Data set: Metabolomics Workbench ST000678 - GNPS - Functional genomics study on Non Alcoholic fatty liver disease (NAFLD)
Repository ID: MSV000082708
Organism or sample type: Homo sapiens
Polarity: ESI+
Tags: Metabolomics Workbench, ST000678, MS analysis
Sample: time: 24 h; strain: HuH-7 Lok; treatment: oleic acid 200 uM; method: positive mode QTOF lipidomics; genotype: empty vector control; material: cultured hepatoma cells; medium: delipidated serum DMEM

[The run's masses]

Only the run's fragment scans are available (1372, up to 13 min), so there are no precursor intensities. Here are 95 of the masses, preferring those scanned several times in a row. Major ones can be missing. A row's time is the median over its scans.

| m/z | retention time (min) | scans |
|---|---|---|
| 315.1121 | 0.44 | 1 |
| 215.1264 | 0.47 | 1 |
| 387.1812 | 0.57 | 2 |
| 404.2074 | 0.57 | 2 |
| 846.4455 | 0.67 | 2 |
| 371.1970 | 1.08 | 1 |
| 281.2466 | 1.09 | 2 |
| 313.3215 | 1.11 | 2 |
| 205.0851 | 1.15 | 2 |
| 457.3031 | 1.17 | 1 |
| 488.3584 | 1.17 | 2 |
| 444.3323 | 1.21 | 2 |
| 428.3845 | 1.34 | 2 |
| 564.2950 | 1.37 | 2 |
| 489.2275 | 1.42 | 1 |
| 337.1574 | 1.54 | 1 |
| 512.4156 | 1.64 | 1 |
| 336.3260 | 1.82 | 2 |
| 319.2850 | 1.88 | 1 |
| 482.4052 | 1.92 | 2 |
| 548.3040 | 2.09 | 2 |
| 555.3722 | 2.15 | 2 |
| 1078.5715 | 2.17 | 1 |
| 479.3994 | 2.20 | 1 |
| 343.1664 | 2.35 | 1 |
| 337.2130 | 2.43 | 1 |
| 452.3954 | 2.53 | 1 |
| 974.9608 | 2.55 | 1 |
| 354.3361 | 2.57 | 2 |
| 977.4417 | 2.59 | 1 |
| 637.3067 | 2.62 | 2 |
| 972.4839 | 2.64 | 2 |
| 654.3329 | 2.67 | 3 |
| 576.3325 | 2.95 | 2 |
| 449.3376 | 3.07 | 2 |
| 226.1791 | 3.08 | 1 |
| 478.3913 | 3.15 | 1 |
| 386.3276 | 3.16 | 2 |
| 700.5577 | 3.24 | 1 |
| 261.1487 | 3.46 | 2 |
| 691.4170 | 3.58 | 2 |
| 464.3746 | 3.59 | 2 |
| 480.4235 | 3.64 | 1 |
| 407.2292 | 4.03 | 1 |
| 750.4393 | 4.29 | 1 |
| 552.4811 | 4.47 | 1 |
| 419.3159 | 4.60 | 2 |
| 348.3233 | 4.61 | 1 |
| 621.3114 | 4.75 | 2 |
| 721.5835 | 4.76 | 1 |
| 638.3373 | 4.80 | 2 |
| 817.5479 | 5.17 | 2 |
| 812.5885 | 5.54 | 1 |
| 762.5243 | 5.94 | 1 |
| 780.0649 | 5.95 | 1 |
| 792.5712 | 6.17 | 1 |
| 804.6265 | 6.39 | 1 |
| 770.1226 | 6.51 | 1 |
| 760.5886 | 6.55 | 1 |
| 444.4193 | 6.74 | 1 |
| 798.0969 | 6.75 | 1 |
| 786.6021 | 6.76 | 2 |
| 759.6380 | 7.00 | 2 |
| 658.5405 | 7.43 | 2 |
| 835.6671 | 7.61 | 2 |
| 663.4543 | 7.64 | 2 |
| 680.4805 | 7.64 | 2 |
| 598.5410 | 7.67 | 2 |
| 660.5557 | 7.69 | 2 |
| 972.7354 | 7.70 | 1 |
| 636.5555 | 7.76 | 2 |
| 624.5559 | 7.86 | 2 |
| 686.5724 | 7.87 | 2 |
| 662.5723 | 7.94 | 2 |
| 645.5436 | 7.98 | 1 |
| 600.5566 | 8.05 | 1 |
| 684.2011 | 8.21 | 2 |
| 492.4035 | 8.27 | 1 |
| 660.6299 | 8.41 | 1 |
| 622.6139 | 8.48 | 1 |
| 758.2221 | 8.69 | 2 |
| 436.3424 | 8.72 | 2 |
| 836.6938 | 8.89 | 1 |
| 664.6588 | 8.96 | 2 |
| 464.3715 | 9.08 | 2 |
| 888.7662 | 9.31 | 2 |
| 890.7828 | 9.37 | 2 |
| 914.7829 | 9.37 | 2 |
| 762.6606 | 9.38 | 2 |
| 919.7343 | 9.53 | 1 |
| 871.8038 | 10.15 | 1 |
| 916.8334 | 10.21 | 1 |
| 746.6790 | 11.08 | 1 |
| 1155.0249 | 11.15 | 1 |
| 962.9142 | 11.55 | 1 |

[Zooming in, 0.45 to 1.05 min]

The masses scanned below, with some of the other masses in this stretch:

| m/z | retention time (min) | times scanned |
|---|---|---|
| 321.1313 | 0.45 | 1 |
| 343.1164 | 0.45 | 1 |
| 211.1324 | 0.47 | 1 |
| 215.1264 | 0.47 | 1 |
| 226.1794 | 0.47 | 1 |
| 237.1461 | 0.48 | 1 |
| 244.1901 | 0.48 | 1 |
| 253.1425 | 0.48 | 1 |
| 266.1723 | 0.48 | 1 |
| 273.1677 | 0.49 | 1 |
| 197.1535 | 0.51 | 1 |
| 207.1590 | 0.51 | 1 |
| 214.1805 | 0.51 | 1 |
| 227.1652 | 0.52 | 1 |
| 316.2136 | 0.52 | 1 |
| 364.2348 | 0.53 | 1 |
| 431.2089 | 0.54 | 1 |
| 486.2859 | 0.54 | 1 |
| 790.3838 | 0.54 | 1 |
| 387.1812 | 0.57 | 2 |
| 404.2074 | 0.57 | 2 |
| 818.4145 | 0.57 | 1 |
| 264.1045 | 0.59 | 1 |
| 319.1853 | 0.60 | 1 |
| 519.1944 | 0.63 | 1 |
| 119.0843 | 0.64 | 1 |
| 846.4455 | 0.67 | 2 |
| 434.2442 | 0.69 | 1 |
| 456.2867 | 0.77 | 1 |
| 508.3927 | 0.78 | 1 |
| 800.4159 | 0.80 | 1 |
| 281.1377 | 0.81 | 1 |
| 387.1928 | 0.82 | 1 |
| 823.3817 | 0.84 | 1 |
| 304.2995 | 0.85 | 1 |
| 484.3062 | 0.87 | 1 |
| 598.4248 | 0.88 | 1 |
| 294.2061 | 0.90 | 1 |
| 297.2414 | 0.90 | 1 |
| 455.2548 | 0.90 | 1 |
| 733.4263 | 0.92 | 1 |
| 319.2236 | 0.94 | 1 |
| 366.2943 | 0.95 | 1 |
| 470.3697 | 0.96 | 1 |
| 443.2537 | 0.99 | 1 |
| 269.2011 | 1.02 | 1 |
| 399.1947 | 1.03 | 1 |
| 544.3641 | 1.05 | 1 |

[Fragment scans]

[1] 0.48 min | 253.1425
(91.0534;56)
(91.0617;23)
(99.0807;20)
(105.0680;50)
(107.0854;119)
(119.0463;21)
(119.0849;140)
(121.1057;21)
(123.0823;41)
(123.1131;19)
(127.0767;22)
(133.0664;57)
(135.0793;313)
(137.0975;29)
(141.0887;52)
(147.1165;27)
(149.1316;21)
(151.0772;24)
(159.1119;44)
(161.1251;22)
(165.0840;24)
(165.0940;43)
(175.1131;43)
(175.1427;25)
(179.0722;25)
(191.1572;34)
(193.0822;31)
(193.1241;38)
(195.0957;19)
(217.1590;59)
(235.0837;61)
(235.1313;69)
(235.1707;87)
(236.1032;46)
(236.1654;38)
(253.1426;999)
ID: Ion formula probably C14H21O4+. This scan alone may not settle the call. Confidence 0.82.
Assigned peaks: 91.0534: C7H7+ (C7H14O4 lost) | 99.0807: C6H11O+ (C8H10O3 lost) | 107.0854: C8H11+ (C6H10O4 lost) | 119.0849: C9H11+ (C5H10O4 lost) | 135.0793: C9H11O+ (C5H10O3 lost) | 147.1165: C11H15+ (C3H6O4 lost) | 149.1316: C11H17+ (C3H4O4 lost) | 235.1313: C14H19O3+ (H2O lost) | 253.1426: precursor

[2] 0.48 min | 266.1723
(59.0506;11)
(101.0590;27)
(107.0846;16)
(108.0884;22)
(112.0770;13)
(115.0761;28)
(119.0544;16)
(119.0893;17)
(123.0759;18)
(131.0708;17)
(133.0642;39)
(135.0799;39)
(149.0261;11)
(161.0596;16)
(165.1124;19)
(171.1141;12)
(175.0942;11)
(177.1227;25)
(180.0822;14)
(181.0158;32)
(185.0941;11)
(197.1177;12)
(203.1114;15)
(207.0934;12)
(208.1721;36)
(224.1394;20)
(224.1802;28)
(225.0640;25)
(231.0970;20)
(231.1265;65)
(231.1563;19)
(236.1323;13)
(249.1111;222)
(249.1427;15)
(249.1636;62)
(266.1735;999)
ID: Composition C13H25NNaO3+; not identified further. This ion alone may not settle the call.

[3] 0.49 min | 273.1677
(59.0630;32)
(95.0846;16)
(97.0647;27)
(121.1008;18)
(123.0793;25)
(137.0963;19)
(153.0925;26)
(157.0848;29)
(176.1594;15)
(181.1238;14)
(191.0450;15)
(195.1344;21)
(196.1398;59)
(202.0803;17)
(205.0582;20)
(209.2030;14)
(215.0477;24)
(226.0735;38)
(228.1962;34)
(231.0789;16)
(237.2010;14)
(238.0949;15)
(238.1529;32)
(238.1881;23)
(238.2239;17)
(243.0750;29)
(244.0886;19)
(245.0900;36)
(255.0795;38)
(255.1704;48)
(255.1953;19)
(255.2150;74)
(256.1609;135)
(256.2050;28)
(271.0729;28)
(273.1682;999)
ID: Fragments with one fitting formula: 121.1008 C9H13+. Formula: undetermined. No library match.

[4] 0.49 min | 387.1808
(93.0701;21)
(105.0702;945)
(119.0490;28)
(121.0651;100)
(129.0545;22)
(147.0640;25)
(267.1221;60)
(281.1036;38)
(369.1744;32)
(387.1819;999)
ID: C22H27O6+; most likely C22H26O6 as [M+H]+. No structure assigned. Confidence 0.90.
Assigned peaks: 105.0702: C8H9+ | 121.0651: C8H9O+ | 267.1221: C14H19O5+ (C8H8O lost) | 387.1819: precursor
Structure candidates for C22H26O6 [M+H]+, most likely first: 0.51 Cc1ccc(C2OC3COC(c4ccc(C)cc4)OC3C(C(O)CO)O2)cc1 | 0.05 Cc1ccc(C2OCC(C3OC(c4ccc(C)cc4)OC3C(O)CO)O2)cc1 | 0.04 Cc1ccc(C2OCC(C(O)C(O)C3COC(c4ccc(C)cc4)O3)O2)cc1 | 0.40 not listed

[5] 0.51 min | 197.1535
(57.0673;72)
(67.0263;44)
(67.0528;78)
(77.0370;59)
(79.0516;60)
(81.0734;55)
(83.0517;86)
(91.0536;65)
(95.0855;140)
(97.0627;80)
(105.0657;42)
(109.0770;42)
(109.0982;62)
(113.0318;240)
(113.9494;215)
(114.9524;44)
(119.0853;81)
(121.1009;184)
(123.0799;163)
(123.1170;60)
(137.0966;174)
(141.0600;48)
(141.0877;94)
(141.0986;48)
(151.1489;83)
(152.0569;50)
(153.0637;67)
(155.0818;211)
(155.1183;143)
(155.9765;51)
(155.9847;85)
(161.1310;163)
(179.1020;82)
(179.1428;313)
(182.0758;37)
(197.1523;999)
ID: Composition C12H21O2+; not identified further.

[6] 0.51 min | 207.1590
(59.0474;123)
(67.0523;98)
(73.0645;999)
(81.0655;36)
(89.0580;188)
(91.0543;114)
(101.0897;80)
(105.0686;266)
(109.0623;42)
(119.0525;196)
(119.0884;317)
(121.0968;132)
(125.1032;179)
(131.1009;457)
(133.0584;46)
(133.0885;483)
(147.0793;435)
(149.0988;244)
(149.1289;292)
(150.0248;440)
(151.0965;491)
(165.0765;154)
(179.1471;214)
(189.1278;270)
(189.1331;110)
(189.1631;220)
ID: Mass differences fit C4H8 to 151.0965. Formula: undetermined. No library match.

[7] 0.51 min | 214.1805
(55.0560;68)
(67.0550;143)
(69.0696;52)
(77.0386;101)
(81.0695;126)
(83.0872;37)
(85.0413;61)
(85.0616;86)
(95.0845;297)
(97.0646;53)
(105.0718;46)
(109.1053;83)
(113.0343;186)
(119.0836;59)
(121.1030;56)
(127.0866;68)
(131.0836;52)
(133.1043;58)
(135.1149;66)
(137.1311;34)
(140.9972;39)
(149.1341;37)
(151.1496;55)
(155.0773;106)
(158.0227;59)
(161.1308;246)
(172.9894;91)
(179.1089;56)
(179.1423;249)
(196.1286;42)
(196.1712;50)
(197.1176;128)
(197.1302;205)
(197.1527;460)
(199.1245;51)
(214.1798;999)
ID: Composition C12H24NO2+; not identified further.

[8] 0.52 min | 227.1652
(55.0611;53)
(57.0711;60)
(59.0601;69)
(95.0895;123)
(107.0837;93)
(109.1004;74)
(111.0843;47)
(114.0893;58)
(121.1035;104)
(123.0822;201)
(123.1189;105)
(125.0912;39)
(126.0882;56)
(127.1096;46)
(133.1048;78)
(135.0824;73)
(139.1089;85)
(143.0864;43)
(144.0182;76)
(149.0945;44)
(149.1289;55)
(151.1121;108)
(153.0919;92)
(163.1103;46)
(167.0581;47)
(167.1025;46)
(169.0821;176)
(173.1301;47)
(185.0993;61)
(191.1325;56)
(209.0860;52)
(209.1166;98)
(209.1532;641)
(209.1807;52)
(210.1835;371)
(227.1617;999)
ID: Mass differences fit H2O to 209.1532. Fragments with one fitting formula: 153.0919 C9H13O2+, 151.1121 C10H15O+, 109.1004 C8H13+. Formula: undetermined. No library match.

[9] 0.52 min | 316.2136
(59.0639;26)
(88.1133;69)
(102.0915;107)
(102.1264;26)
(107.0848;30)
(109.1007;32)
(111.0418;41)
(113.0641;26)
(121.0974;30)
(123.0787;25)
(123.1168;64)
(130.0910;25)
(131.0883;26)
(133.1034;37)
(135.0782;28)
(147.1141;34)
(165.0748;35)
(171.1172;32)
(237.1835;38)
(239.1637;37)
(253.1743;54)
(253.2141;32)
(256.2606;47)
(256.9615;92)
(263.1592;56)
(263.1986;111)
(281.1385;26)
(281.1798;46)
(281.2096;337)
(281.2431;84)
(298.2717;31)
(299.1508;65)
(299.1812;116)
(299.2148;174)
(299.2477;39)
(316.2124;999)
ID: Fragments with one fitting formula: 123.1168 C9H15+, 109.1007 C8H13+, 107.0848 C8H11+, 102.0915 C5H12NO+. Formula: undetermined. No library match.

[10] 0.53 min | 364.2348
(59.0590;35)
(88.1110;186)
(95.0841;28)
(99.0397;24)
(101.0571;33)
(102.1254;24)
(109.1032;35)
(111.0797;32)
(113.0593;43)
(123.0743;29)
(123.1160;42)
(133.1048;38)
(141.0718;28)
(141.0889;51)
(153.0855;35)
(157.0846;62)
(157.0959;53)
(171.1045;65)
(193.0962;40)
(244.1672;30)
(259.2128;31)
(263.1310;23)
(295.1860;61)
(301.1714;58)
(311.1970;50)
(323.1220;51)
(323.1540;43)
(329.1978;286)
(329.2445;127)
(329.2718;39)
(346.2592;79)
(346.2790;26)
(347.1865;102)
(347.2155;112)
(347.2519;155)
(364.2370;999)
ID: Mass differences fit H2O + NH3 to 329.1978. Fragments with one fitting formula: 123.1160 C9H15+, 88.1110 C5H14N+. Formula: undetermined. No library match.

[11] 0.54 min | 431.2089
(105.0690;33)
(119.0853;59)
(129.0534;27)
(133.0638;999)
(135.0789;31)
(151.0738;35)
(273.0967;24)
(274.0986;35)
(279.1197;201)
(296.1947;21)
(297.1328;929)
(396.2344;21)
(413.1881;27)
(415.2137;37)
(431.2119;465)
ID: C24H31O7+; most likely C24H30O7 as [M+H]+. No structure assigned. Confidence 0.97.
Assigned peaks: 119.0853: C9H11+ | 133.0638: C9H9O+ | 297.1328: C15H21O6+ (C9H10O lost)

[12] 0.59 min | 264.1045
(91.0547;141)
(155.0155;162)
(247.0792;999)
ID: Composition C14H18NO2S+; not identified further. Confidence 0.98. Likely class: Benzene and substituted derivatives.
Assigned peaks: 91.0547: C7H7+ (C7H11NO2S lost) | 155.0155: C7H7O2S+ (C7H11N lost) | 247.0792: C14H15O2S+ (NH3 lost)

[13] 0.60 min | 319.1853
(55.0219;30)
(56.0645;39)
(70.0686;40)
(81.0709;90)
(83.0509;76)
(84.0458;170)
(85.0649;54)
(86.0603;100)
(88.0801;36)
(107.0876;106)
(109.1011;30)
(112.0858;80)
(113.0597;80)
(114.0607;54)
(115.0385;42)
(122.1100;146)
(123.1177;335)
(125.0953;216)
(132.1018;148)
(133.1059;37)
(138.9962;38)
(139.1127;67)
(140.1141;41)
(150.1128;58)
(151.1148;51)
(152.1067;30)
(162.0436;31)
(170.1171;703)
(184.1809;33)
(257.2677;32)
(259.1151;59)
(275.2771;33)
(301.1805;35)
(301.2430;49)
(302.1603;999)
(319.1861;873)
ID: Candidate ion formulas, none certain: C14H27N2O6+, score 0.81. If right, neutral C14H26N2O6, [M+H]+. Under C14H27N2O6+: assigned product ions: 302.1603 C14H24NO6+, 170.1171 C9H16NO2+, 150.1128 C6H16NO3+, 132.1018 C6H14NO2+, 125.0953 C8H13O+, 123.1177 C9H15+, 115.0385 C5H7O3+, 113.0597 C6H9O2+, 86.0603 C4H8NO+, 85.0649 C5H9O+. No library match.

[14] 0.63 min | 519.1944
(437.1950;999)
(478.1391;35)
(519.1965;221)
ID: Ion formula probably C24H28N6NaO6+. This ion alone may not settle the call. Confidence 0.55.
Assigned peaks: 437.1950: C22H25N6O4+ (C2H3NaO2 lost) | 519.1965: precursor

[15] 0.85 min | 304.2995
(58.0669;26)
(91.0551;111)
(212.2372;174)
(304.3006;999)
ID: [M]+ of C21H38N: Benzododecinium, CCCCCCCCCCCC[N+](C)(C)Cc1ccccc1, or an isomer much like it. Confidence 0.95.
Assigned peaks: 91.0551: C7H7+ | 212.2372: C14H30N+ (C7H8 lost) | 304.3006: precursor

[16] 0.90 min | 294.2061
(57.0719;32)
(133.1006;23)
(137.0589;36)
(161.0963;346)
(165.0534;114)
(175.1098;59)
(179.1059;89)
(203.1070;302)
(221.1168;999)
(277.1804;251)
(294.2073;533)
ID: Composition C17H28NO3+; not identified further. Confidence 1.00. Likely class: Benzene and substituted derivatives.
Assigned peaks: 161.0963: C11H13O+ (C6H15NO2 lost) | 165.0534: C9H9O3+ (C8H19N lost) | 179.1059: C11H15O2+ (C6H13NO lost) | 221.1168: C13H17O3+ (C4H11N lost) | 277.1804: C17H25O3+ (NH3 lost) | 294.2073: precursor

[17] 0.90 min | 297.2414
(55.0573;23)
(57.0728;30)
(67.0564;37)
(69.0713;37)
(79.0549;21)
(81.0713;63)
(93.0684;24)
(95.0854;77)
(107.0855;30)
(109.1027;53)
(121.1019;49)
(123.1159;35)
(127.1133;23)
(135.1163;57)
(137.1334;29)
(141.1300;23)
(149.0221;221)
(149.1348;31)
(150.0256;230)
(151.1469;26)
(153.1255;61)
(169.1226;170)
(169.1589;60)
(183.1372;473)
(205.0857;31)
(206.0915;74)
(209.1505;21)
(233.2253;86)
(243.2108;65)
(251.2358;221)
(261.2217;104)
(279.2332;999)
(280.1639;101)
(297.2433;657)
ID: C18H33O3+; most likely C18H32O3 as [M+H]+. No structure assigned. Confidence 0.80.
Assigned peaks: 95.0854: C7H11+ | 121.1019: C9H13+ (C9H20O3 lost) | 135.1163: C10H15+ (C8H18O3 lost) | 169.1226: C10H17O2+ (C8H16O lost) | 169.1589: C11H21O+ (C7H12O2 lost) | 183.1372: C11H19O2+ (C7H14O lost) | 233.2253: C17H29+ (CH2O2 + H2O lost) | 243.2108: C18H27+ (3 H2O lost) | 251.2358: C17H31O+ (CH2O2 lost) | 261.2217: C18H29O+ (2 H2O lost) | 279.2332: C18H31O2+ (H2O lost) | 297.2433: precursor

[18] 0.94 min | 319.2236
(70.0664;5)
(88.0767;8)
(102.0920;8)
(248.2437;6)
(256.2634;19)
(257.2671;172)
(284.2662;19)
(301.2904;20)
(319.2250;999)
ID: Comes out with scan 17, and together they fit one molecule, C18H32O3, as [M+H]+ there and [M+Na]+ here. The ion is then C18H32NaO3+.

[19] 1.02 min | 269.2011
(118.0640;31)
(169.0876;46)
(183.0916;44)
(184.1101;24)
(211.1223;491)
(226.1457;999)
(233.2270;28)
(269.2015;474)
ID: C18H25N2+; most likely C18H24N2 as [M+H]+. No structure assigned. Confidence 0.98.
Assigned peaks: 183.0916: C12H11N2+ (C6H14 lost) | 211.1223: C14H15N2+ (C4H10 lost) | 226.1457: C15H18N2+• | 269.2015: precursor
Structure candidates for C18H24N2 [M+H]+, most likely first: 0.22 4-N-phenyl-1-N,4-N-di(propan-2-yl)benzene-1,4-diamine, CC(C)Nc1ccc(N(c2ccccc2)C(C)C)cc1 | 0.03 N-propan-2-yl-4-[4-(propan-2-ylamino)phenyl]aniline, CC(C)Nc1ccc(-c2ccc(NC(C)C)cc2)cc1 | 0.75 not listed

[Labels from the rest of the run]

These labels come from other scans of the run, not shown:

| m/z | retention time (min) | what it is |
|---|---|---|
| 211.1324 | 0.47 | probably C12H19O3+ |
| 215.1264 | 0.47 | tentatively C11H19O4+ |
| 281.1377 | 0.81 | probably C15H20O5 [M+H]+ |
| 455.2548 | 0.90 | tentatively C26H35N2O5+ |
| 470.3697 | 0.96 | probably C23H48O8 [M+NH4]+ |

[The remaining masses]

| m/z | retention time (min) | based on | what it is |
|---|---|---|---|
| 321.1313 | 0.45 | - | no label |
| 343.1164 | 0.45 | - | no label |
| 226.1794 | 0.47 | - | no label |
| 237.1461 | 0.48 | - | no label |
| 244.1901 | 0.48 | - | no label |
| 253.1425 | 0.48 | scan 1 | tentatively C14H21O4+ |
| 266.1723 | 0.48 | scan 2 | probably C13H25NNaO3+ |
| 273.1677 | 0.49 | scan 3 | no label |
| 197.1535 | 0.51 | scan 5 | probably C12H21O2+ |
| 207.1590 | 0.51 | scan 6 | no label |
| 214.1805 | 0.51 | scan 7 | probably C12H24NO2+ |
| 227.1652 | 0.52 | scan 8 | no label |
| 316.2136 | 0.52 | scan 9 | no label |
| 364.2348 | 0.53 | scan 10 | no label |
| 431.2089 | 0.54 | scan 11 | probably C24H30O7 [M+H]+ |
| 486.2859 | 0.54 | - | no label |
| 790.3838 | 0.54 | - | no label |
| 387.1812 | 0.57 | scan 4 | probably C22H26O6 [M+H]+ |
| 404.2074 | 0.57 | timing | probably [M+NH4]+ of the molecule that gives 387.1812 (C22H26O6) |
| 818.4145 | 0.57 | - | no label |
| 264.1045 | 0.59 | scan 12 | C14H18NO2S+ |
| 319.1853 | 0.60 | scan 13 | no label |
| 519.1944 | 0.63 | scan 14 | tentatively C24H28N6NaO6+ |
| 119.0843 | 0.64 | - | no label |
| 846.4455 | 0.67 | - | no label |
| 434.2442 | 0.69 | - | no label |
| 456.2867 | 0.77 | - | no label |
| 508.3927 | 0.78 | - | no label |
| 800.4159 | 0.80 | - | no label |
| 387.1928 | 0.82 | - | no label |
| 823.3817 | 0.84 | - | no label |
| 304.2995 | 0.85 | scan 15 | Benzododecinium or an isomer, C21H38N [M]+, usually a lab contaminant |
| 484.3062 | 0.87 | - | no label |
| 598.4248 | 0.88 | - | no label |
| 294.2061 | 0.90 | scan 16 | C17H28NO3+ |
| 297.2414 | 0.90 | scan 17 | probably C18H32O3 [M+H]+ |
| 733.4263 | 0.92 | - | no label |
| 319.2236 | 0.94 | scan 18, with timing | probably [M+Na]+ of the molecule that gives 297.2414 (C18H32O3) |
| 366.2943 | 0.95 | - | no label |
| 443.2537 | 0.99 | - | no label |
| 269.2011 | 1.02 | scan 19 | probably C18H24N2 [M+H]+ |
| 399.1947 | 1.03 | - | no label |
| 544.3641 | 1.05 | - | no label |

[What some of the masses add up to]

- At 0.57 min, 2 masses probably come from one molecule, C22H26O6: 387.1812 [M+H]+ and 404.2074 [M+NH4]+.
- At 0.90 min, 2 masses probably come from one molecule, C18H32O3: 297.2414 [M+H]+ and 319.2236 [M+Na]+.